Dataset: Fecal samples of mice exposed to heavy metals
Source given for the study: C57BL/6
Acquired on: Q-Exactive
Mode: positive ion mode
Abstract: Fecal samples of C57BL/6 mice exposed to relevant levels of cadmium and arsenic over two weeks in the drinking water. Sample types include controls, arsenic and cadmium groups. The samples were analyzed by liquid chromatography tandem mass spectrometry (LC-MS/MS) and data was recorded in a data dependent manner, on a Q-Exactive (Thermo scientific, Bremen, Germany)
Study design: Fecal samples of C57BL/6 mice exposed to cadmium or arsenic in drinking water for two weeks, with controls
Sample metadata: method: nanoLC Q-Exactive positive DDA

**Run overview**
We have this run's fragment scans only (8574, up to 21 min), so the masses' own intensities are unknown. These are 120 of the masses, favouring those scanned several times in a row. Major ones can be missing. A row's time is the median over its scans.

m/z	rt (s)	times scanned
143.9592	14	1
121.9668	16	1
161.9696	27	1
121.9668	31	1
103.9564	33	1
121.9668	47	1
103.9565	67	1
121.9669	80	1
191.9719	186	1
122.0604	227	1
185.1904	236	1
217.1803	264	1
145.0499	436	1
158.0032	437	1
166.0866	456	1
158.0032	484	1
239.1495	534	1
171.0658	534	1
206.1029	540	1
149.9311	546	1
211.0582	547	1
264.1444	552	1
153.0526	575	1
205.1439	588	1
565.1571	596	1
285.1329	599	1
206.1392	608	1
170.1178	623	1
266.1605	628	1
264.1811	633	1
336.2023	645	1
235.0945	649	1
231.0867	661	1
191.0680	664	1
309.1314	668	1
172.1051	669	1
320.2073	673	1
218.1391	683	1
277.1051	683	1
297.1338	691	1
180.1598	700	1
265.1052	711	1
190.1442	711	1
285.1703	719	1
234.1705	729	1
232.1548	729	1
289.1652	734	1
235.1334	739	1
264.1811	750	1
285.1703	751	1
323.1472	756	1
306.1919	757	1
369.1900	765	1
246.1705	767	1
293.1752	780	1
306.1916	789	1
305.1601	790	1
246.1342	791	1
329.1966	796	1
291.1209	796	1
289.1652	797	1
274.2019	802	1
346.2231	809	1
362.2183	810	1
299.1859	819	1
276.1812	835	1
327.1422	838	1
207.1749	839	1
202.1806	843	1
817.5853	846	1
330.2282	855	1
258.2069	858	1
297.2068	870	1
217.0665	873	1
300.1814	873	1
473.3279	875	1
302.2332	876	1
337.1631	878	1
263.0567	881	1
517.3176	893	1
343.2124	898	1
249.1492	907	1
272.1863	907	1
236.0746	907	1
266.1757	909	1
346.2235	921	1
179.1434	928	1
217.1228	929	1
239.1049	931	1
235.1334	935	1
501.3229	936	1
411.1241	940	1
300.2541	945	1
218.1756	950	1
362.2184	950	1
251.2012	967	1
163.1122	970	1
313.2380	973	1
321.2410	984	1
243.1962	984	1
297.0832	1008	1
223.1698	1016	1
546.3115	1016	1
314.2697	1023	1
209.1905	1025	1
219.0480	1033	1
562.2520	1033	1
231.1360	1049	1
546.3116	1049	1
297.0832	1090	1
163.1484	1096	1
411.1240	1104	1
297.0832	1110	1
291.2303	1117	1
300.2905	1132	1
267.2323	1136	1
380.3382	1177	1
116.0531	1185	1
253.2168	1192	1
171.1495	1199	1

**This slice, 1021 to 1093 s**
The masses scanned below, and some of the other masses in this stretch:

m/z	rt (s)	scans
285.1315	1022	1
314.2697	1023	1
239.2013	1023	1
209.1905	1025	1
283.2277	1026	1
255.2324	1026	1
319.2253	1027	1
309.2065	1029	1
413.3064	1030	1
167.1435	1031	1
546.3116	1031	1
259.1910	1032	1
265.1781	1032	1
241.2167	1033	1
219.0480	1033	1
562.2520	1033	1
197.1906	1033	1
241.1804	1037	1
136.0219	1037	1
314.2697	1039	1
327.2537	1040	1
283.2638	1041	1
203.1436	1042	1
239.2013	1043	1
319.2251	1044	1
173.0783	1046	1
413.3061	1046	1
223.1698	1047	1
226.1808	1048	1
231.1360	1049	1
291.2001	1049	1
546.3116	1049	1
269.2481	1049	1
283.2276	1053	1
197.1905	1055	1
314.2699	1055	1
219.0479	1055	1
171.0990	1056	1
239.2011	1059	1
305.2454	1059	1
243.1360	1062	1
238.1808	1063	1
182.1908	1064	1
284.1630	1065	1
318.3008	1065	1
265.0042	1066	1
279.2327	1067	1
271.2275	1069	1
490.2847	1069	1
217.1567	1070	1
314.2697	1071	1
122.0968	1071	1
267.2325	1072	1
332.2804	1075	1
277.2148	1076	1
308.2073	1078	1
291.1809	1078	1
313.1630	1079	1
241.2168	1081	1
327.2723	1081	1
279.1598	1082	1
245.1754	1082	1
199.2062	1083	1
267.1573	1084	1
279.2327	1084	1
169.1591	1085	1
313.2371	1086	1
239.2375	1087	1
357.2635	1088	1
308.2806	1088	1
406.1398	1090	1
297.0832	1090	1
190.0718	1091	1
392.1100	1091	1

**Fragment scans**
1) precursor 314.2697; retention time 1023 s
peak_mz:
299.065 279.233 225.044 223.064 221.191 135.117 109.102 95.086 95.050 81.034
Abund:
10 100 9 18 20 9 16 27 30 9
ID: Ion C18H36NO3+, likely [M+NH4]+ of C18H32O3; structure open. Confidence 0.93.
Fragment ions: m/z 279.233 C18H31O2+ (loss of H2O + NH3); m/z 221.191 C15H25O+; m/z 135.117 C10H15+; m/z 109.102 C8H13+; m/z 95.086 C7H11+; m/z 95.050 C6H7O+; m/z 81.034 C5H5O+
Candidates for C18H32O3 [M+NH4]+, with the chance of each: CCCCCCCCCCC(=O)CCC(=O)CCC(C)=O (in silico), p=0.04; octadecane-3,6,9-trione, CCCCCCCCCC(=O)CCC(=O)CCC(=O)CC, p=0.03; 15,15-dimethylhexadecane-2,5,13-trione, CC(=O)CCC(=O)CCCCCCCC(=O)CC(C)(C)C, p=0.03; other, p=0.90

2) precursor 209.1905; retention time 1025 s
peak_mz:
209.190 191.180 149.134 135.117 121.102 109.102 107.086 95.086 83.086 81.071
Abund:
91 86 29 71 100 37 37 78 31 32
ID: Composition C14H25O+; not identified further. Confidence 1.00. Class: Fatty Acyls.
Fragment ions: m/z 209.190 C14H25O+ precursor; m/z 191.180 C14H23+ (loss of H2O); m/z 149.134 C11H17+ (loss of C3H8O); m/z 135.117 C10H15+ (loss of C4H10O); m/z 121.102 C9H13+ (loss of C5H12O); m/z 109.102 C8H13+; m/z 107.086 C8H11+; m/z 95.086 C7H11+; m/z 83.086 C6H11+; m/z 81.071 C6H9+

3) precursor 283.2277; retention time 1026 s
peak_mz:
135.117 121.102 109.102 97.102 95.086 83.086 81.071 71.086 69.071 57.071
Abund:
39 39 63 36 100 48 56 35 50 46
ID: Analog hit: FA 16:1 | [M+H-H2O]+ | delta +46.0055 | +CH2O2. Ion formula C17H31O3+. The formula is firmer than the structure.
Fragment ions: m/z 135.117 C10H15+; m/z 121.102 C9H13+; m/z 109.102 C8H13+; m/z 97.102 C7H13+; m/z 95.086 C7H11+; m/z 83.086 C6H11+; m/z 81.071 C6H9+; m/z 71.086 C5H11+; m/z 69.071 C5H9+; m/z 57.071 C4H9+

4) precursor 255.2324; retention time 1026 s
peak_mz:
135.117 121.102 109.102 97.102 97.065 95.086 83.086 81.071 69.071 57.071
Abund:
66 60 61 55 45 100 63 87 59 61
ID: Composition C16H31O2+; not identified further. Confidence 1.00.
Fragment ions: m/z 135.117 C10H15+; m/z 121.102 C9H13+; m/z 109.102 C8H13+; m/z 97.102 C7H13+; m/z 97.065 C6H9O+; m/z 95.086 C7H11+; m/z 83.086 C6H11+; m/z 81.071 C6H9+; m/z 69.071 C5H9+; m/z 57.071 C4H9+

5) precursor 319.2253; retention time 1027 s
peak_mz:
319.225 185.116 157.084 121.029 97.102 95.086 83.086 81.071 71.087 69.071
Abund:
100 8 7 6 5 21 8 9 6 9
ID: Appears at about the same time as scan 1, and the two masses fit one molecule, C18H32O3, as [M+NH4]+ there and [M+Na]+ here. Tentatively the lipid FA 18:2;O (C18H32O3, [M+Na]+). This ion alone may not settle the call. Confidence 0.51.
Fragment ions: m/z 319.225 C18H32NaO3+ precursor; m/z 185.116 C8H18NaO3+; m/z 157.084 C6H14NaO3+; m/z 97.102 C7H13+; m/z 95.086 C7H11+; m/z 83.086 C6H11+; m/z 81.071 C6H9+; m/z 71.087 C5H11+; m/z 69.071 C5H9+

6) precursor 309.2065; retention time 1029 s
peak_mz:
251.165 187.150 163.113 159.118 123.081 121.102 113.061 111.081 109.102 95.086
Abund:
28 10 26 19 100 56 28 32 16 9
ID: Composition C18H29O4+; not identified further. Confidence 0.96.
Fragment ions: m/z 251.165 C15H23O3+ (loss of C3H6O); m/z 187.150 C14H19+; m/z 163.113 C11H15O+; m/z 159.118 C12H15+; m/z 123.081 C8H11O+; m/z 121.102 C9H13+; m/z 113.061 C6H9O2+; m/z 111.081 C7H11O+; m/z 109.102 C8H13+; m/z 95.086 C7H11+

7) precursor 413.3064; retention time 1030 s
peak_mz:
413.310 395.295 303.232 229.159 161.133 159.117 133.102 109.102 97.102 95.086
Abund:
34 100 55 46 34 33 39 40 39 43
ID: Composition C27H41O3+; not identified further. Confidence 1.00. Class: Steroids and steroid derivatives.
Fragment ions: m/z 413.310 C27H41O3+ precursor; m/z 395.295 C27H39O2+ (loss of H2O); m/z 229.159 C16H21O+; m/z 161.133 C12H17+; m/z 159.117 C12H15+; m/z 133.102 C10H13+; m/z 109.102 C8H13+; m/z 97.102 C7H13+; m/z 95.086 C7H11+

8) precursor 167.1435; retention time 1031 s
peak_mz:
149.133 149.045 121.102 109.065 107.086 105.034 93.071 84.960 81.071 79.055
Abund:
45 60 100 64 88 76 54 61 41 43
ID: Composition C11H19O+; not identified further. Confidence 1.00.
Fragment ions: m/z 149.133 C11H17+ (loss of H2O); m/z 121.102 C9H13+ (loss of C2H6O); m/z 109.065 C7H9O+ (loss of C4H10); m/z 107.086 C8H11+ (loss of C3H8O); m/z 93.071 C7H9+ (loss of C4H10O); m/z 81.071 C6H9+ (loss of C5H10O); m/z 79.055 C6H7+ (loss of C5H12O)

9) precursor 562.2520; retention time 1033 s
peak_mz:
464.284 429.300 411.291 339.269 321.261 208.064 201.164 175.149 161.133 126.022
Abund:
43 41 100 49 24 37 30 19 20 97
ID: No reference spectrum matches. No confident formula. Fragments with one fitting formula: 161.133 C12H17+.

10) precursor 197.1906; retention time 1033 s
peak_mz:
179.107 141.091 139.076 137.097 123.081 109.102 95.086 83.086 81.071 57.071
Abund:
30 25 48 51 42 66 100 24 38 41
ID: Ion C13H25O+, likely [M+H]+ of C13H24O; structure open. Confidence 0.90.
Fragment ions: m/z 109.102 C8H13+ (loss of C5H12O); m/z 95.086 C7H11+; m/z 83.086 C6H11+; m/z 81.071 C6H9+; m/z 57.071 C4H9+

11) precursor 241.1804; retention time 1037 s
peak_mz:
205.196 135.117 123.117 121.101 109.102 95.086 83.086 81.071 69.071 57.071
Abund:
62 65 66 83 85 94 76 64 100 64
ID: Composition C14H25O3+; not identified further. Confidence 1.00.
Fragment ions: m/z 135.117 C10H15+; m/z 123.117 C9H15+; m/z 121.101 C9H13+; m/z 109.102 C8H13+; m/z 95.086 C7H11+; m/z 83.086 C6H11+; m/z 81.071 C6H9+; m/z 69.071 C5H9+; m/z 57.071 C4H9+

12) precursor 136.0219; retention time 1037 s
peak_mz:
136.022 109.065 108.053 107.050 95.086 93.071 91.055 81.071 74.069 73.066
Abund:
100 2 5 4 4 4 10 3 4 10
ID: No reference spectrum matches. No confident formula.

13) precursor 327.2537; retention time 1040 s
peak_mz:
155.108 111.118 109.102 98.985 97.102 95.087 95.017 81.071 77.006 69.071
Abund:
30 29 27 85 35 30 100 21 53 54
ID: Ion C19H35O4+, likely [M+H]+ of C19H34O4; structure open. Confidence 0.75.
Fragment ions: m/z 155.108 C9H15O2+; m/z 111.118 C8H15+; m/z 109.102 C8H13+; m/z 97.102 C7H13+; m/z 95.087 C7H11+; m/z 81.071 C6H9+; m/z 69.071 C5H9+

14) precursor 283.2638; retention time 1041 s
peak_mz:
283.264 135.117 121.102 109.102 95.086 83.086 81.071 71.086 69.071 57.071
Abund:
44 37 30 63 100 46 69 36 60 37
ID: Ion C18H35O2+, likely [M+H]+ of C18H34O2; structure open. Confidence 0.81.
Fragment ions: m/z 283.264 C18H35O2+ precursor; m/z 135.117 C10H15+; m/z 121.102 C9H13+; m/z 109.102 C8H13+; m/z 95.086 C7H11+; m/z 83.086 C6H11+; m/z 81.071 C6H9+; m/z 71.086 C5H11+; m/z 69.071 C5H9+; m/z 57.071 C4H9+

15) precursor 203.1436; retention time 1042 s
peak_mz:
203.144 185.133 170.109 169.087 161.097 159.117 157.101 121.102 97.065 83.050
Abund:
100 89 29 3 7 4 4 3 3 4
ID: Composition C14H19O+; not identified further. Confidence 1.00.
Fragment ions: m/z 203.144 C14H19O+ precursor; m/z 185.133 C14H17+ (loss of H2O); m/z 170.109 C13H14+•; m/z 161.097 C11H13O+ (loss of C3H6); m/z 83.050 C5H7O+

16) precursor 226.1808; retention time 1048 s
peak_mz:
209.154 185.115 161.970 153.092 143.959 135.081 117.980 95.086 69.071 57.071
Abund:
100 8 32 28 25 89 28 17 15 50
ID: Ion C13H24NO2+, likely [M+NH4]+ of C13H20O2; structure open. Confidence 0.92.
Fragment ions: m/z 209.154 C13H21O2+ (loss of NH3); m/z 153.092 C9H13O2+ (loss of C4H11N); m/z 95.086 C7H11+; m/z 69.071 C5H9+; m/z 57.071 C4H9+

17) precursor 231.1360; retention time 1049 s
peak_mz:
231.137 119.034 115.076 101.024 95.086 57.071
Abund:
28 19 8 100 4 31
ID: Appears at about the same time as scan 16, and together they fit one molecule, C13H20O2, as [M+NH4]+ there and [M+Na]+ here. The ion is then C13H20NaO2+.

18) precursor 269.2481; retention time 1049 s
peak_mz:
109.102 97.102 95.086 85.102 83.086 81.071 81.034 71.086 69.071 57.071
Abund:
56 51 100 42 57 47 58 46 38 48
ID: Composition C17H33O2+; not identified further. Confidence 1.00.
Fragment ions: m/z 109.102 C8H13+; m/z 97.102 C7H13+; m/z 95.086 C7H11+; m/z 85.102 C6H13+; m/z 83.086 C6H11+; m/z 81.071 C6H9+; m/z 81.034 C5H5O+; m/z 71.086 C5H11+; m/z 69.071 C5H9+; m/z 57.071 C4H9+

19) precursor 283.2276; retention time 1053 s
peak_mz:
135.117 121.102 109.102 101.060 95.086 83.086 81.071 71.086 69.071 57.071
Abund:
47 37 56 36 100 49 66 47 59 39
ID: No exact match. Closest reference: FA 16:1 ([M+H-H2O]+ 237.2213), shifted by +46.0055 (+CH2O2). That gives C17H31O3+. Treat the relationship as a lead only.
Fragment ions: m/z 135.117 C10H15+; m/z 121.102 C9H13+; m/z 109.102 C8H13+; m/z 101.060 C5H9O2+; m/z 95.086 C7H11+; m/z 83.086 C6H11+; m/z 81.071 C6H9+; m/z 71.086 C5H11+; m/z 69.071 C5H9+; m/z 57.071 C4H9+

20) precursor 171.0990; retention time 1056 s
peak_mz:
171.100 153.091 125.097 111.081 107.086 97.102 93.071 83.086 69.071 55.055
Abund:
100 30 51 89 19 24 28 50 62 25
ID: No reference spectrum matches. No confident formula.

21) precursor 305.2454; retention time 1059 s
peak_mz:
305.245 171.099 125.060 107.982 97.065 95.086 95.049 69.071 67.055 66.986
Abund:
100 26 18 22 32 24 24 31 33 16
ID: Ion C18H34NaO2+, likely [M+Na]+ of C18H34O2; structure open. This ion alone may not settle the call. Confidence 0.75.
Fragment ions: m/z 305.245 C18H34NaO2+ precursor; m/z 97.065 C6H9O+; m/z 95.086 C7H11+; m/z 95.049 C6H7O+; m/z 69.071 C5H9+; m/z 67.055 C5H7+

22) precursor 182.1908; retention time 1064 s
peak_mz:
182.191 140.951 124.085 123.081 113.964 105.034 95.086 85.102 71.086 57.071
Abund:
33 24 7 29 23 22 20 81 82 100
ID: Composition C12H24N+; not identified further. Confidence 1.00.
Fragment ions: m/z 182.191 C12H24N+ precursor; m/z 95.086 C7H11+ (loss of C5H13N); m/z 85.102 C6H13+ (loss of C6H11N); m/z 71.086 C5H11+; m/z 57.071 C4H9+

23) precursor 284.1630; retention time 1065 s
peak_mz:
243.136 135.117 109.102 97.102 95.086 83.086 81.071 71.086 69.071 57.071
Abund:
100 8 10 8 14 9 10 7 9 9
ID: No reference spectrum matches. Ranked ion formulas (unconfirmed): C11H27NO5P+, score 0.55. The first would be C11H26NO5P as [M+H]+. If C11H27NO5P+: assigned ions: 243.136 C9H24O5P+, 135.117 C10H15+, 109.102 C8H13+, 97.102 C7H13+, 95.086 C7H11+, 83.086 C6H11+, 81.071 C6H9+, 71.086 C5H11+, 69.071 C5H9+, 57.071 C4H9+.

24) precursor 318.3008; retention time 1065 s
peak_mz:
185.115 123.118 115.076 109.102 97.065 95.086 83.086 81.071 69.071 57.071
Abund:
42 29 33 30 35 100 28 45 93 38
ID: Ion C18H40NO3+, likely [M+NH4]+ of C18H36O3; structure open. Confidence 0.74.
Fragment ions: m/z 123.118 C9H15+; m/z 115.076 C6H11O2+; m/z 109.102 C8H13+; m/z 97.065 C6H9O+; m/z 95.086 C7H11+; m/z 83.086 C6H11+; m/z 81.071 C6H9+; m/z 69.071 C5H9+; m/z 57.071 C4H9+

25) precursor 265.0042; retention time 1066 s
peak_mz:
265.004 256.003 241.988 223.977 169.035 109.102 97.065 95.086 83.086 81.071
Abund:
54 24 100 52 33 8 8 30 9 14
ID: Probably not a sample metabolite as such: iron adduct ion, FeC10H11NO4+. Confidence 0.57.

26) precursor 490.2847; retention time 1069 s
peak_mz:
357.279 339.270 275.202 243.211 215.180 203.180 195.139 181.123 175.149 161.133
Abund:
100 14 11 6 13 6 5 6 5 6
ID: Composition C24H44NO7S+; not identified further.

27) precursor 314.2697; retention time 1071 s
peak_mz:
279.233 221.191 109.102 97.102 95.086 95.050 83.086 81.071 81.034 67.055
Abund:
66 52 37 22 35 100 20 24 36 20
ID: Ion C18H36NO3+, likely [M+NH4]+ of C18H32O3; structure open. Confidence 0.94.
Fragment ions: m/z 279.233 C18H31O2+ (loss of H2O + NH3); m/z 221.191 C15H25O+; m/z 109.102 C8H13+; m/z 97.102 C7H13+; m/z 95.086 C7H11+; m/z 95.050 C6H7O+; m/z 83.086 C6H11+; m/z 81.071 C6H9+; m/z 81.034 C5H5O+; m/z 67.055 C5H7+
Candidates for C18H32O3 [M+NH4]+, with the chance of each: CCCCCCCCCCC(=O)CCC(=O)CCC(C)=O (in silico), p=0.04; octadecane-3,6,9-trione, CCCCCCCCCC(=O)CCC(=O)CCC(=O)CC, p=0.03; 15,15-dimethylhexadecane-2,5,13-trione, CC(=O)CCC(=O)CCCCCCCC(=O)CC(C)(C)C, p=0.03; other, p=0.90

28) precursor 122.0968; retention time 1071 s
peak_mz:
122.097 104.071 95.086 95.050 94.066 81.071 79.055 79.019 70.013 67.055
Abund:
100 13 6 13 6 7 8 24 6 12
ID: Best ion formula, uncertain: C8H12N+. The call may need more than this one scan.

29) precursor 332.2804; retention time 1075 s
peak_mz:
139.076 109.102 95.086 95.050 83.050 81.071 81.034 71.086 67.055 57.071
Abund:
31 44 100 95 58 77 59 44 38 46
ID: Ion C18H38NO4+, likely [M+NH4]+ of C18H34O4; structure open. Confidence 0.93.
Fragment ions: m/z 139.076 C8H11O2+; m/z 109.102 C8H13+; m/z 95.086 C7H11+; m/z 95.050 C6H7O+; m/z 83.050 C5H7O+; m/z 81.071 C6H9+; m/z 81.034 C5H5O+; m/z 71.086 C5H11+; m/z 67.055 C5H7+; m/z 57.071 C4H9+

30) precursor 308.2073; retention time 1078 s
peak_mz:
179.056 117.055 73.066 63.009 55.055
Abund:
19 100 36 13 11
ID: Composition C14H30NO6+; not identified further. Confidence 0.99.
Fragment ions: m/z 179.056 C6H11O6+; m/z 117.055 C5H9O3+; m/z 73.066 C4H9O+; m/z 63.009 CH3O3+; m/z 55.055 C4H7+

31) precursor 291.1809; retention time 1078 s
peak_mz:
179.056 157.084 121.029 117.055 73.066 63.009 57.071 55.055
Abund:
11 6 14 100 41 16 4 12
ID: Ion C14H27O6+, likely [M+H]+ of C14H26O6; structure open. Confidence 0.96.
Fragment ions: m/z 179.056 C6H11O6+; m/z 121.029 C7H5O2+; m/z 117.055 C5H9O3+; m/z 73.066 C4H9O+; m/z 63.009 CH3O3+; m/z 55.055 C4H7+
Candidates for C14H26O6 [M+H]+, with the chance of each: CC(OC(=O)OC(C)(C)C)C(C)OC(=O)OC(C)(C)C, p=0.08; CC(C)COC(=O)OC(C)C(C)OC(=O)OCC(C)C, p=0.04; butan-2-yl 3-butan-2-yloxycarbonyloxybutan-2-yl carbonate, CCC(C)OC(=O)OC(C)C(C)OC(=O)OC(C)CC, p=0.04; other, p=0.84

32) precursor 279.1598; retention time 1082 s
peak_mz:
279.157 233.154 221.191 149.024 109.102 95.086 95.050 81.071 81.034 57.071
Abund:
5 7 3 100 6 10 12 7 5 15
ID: [M+H]+ of C16H22O4. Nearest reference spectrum Dibutyl phthalate, CCCCOC(=O)c1ccccc1C(=O)OCCCC; the fit is partial, so an isomer is as likely. Alternative with the same formula: Diisobutyl phthalate (CC(C)COC(=O)c1ccccc1C(=O)OCC(C)C). (Benzenoids / Benzene and substituted derivatives).
Fragment ions: m/z 149.024 C8H5O3+; m/z 109.102 C8H13+; m/z 95.086 C7H11+; m/z 81.071 C6H9+; m/z 57.071 C4H9+

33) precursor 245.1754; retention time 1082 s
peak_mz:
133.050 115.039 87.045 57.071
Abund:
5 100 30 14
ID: Ion C13H25O4+, likely [M+H]+ of C13H24O4; structure open. Confidence 0.81. Class: Fatty Acyls.
Fragment ions: m/z 133.050 C5H9O4+; m/z 115.039 C5H7O3+; m/z 87.045 C4H7O2+; m/z 57.071 C4H9+

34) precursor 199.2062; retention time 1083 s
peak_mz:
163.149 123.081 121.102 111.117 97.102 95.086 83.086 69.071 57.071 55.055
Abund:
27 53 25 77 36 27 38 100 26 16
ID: Ion C13H27O+, likely [M+H]+ of C13H26O; structure open. Confidence 0.91.
Fragment ions: m/z 111.117 C8H15+ (loss of C5H12O); m/z 97.102 C7H13+; m/z 95.086 C7H11+; m/z 83.086 C6H11+; m/z 69.071 C5H9+; m/z 57.071 C4H9+; m/z 55.055 C4H7+

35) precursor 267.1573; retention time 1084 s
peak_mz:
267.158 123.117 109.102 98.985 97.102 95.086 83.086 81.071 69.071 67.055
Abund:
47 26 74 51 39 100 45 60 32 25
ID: Composition C13H24NaO4+; not identified further. This ion alone may not settle the call. Confidence 0.98.
Fragment ions: m/z 267.158 C13H24NaO4+ precursor; m/z 123.117 C9H15+; m/z 109.102 C8H13+; m/z 97.102 C7H13+; m/z 95.086 C7H11+; m/z 83.086 C6H11+; m/z 81.071 C6H9+; m/z 69.071 C5H9+; m/z 67.055 C5H7+

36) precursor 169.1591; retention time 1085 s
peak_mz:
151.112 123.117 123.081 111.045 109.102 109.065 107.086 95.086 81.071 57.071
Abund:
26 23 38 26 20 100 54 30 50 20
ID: Ion C11H21O+, likely [M+H]+ of C11H20O; structure open.

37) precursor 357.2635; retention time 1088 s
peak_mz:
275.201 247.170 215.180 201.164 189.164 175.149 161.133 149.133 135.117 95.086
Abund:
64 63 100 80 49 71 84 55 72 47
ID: Best ion formula, uncertain: C20H37O5+. Confidence 0.56.
Fragment ions: m/z 275.201 C18H27O2+; m/z 189.164 C14H21+; m/z 175.149 C13H19+; m/z 161.133 C12H17+; m/z 149.133 C11H17+; m/z 135.117 C10H15+; m/z 95.086 C7H11+

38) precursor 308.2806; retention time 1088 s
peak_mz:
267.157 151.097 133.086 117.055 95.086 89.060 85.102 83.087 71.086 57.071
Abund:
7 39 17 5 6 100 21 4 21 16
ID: Ion C16H38NO4+, likely [M+NH4]+ of C16H34O4; structure open. Confidence 0.95. Class: Organooxygen compounds.
Fragment ions: m/z 151.097 C6H15O4+; m/z 117.055 C5H9O3+; m/z 95.086 C7H11+; m/z 85.102 C6H13+; m/z 83.087 C6H11+; m/z 71.086 C5H11+; m/z 57.071 C4H9+
Candidates for C16H34O4 [M+NH4]+, with the chance of each: 2-[2-(2-decoxyethoxy)ethoxy]ethanol, CCCCCCCCCCOCCOCCOCCO, p=0.49; 2-[2-[2-(8-methylnonoxy)ethoxy]ethoxy]ethanol, CC(C)CCCCCCCOCCOCCOCCO, p=0.14; 2-[2-[2-(3-methylnonoxy)ethoxy]ethoxy]ethanol, CCCCCCC(C)CCOCCOCCOCCO, p=0.06; 2-[2-[2-(7-methylnonoxy)ethoxy]ethoxy]ethanol, CCC(C)CCCCCCOCCOCCOCCO, p=0.04; other, p=0.27

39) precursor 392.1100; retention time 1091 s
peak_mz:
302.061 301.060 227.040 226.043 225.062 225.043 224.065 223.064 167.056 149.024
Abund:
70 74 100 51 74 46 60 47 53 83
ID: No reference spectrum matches. No confident formula.

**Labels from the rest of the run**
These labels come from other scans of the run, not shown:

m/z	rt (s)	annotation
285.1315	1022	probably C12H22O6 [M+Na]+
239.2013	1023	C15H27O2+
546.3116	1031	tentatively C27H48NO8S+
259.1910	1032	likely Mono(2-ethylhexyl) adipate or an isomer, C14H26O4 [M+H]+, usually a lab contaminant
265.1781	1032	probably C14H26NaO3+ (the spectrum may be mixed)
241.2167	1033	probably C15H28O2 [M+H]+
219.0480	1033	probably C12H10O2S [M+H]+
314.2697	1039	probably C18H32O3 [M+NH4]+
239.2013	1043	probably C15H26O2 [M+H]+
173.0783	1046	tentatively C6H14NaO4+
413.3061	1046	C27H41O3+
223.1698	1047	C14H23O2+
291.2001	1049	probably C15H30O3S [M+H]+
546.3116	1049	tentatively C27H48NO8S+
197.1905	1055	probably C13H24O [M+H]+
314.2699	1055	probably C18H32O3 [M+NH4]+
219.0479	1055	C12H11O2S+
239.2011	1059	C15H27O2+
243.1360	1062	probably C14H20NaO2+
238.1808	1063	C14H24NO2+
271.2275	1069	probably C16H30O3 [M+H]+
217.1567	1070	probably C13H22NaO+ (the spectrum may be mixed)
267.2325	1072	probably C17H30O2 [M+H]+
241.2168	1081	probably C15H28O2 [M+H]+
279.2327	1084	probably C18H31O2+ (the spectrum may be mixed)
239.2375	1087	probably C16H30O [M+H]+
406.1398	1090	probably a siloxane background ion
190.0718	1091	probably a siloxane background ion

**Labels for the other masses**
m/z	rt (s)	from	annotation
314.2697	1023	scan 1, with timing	probably [M+NH4]+ of the molecule that gives 319.2253 (tentatively FA 18:2;O)
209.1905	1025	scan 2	C14H25O+
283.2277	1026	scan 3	C17H31O3+
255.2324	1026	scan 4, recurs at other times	C16H31O2+ (perhaps background, or a peak's tail)
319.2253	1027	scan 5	tentatively FA 18:2;O, C18H32O3 [M+Na]+
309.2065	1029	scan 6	C18H29O4+
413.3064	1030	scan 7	C27H41O3+
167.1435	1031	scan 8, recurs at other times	C11H19O+ (perhaps background, or a peak's tail)
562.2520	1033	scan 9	no label
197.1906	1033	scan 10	probably C13H24O [M+H]+
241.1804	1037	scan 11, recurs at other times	C14H25O3+ (perhaps background, or a peak's tail)
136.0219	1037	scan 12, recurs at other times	no label (perhaps background, or a peak's tail)
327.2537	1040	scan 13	probably C19H34O4 [M+H]+
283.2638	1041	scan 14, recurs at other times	probably C18H34O2 [M+H]+ (perhaps background, or a peak's tail)
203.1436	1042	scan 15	C14H19O+
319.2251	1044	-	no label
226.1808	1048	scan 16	probably C13H20O2 [M+NH4]+
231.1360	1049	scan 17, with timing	probably [M+Na]+ of the molecule that gives 226.1808 (C13H20O2)
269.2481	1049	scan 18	C17H33O2+
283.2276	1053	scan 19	C17H31O3+
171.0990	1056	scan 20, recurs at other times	no label (perhaps background, or a peak's tail)
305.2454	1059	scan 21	probably C18H34O2 [M+Na]+
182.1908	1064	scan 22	C12H24N+
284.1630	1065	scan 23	no label
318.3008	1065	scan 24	probably C18H36O3 [M+NH4]+
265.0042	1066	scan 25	probably an iron adduct ion
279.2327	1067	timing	probably [M+H-H2O]+ of the molecule that gives 314.2697 (C18H32O3)
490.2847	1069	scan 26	probably C24H44NO7S+
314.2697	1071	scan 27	probably C18H32O3 [M+NH4]+
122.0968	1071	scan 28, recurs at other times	tentatively C8H12N+ (perhaps background, or a peak's tail)
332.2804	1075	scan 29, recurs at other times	probably C18H34O4 [M+NH4]+ (perhaps background, or a peak's tail)
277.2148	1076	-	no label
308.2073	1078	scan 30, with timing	probably [M+NH4]+ of the molecule that gives 291.1809 (C14H26O6)
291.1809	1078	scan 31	probably C14H26O6 [M+H]+
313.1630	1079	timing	probably [M+Na]+ of the molecule that gives 291.1809 (C14H26O6)
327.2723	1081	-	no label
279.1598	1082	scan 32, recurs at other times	tentatively Dibutyl phthalate or an isomer, C16H22O4 [M+H]+, usually a lab contaminant (perhaps background, or a peak's tail)
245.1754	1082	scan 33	probably C13H24O4 [M+H]+
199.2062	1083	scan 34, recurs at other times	probably C13H26O [M+H]+ (perhaps background, or a peak's tail)
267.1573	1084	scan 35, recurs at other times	probably C13H24NaO4+ (perhaps background, or a peak's tail)
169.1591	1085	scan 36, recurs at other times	probably C11H20O [M+H]+ (perhaps background, or a peak's tail)
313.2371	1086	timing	probably [M+Na]+ of the molecule that gives 308.2806 (C16H34O4)
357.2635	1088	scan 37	tentatively C20H37O5+
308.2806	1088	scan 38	probably C16H34O4 [M+NH4]+
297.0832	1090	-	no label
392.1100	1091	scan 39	no label

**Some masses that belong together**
- At 1027 s, 2 masses probably come from one molecule, tentatively FA 18:2;O (C18H32O3): 319.2253 [M+Na]+ and 314.2697 [M+NH4]+.
- At 1048 s, 2 masses probably come from one molecule, C13H20O2: 226.1808 [M+NH4]+ and 231.1360 [M+Na]+.
- At 1071 s, 2 masses probably come from one molecule, C18H32O3: 314.2697 [M+NH4]+ and 279.2327 [M+H-H2O]+.
- At 1078 s, 3 masses probably come from one molecule, C14H26O6: 291.1809 [M+H]+, 313.1630 [M+Na]+ and 308.2073 [M+NH4]+.
- At 1088 s, 2 masses probably come from one molecule, C16H34O4: 308.2806 [M+NH4]+ and 313.2371 [M+Na]+.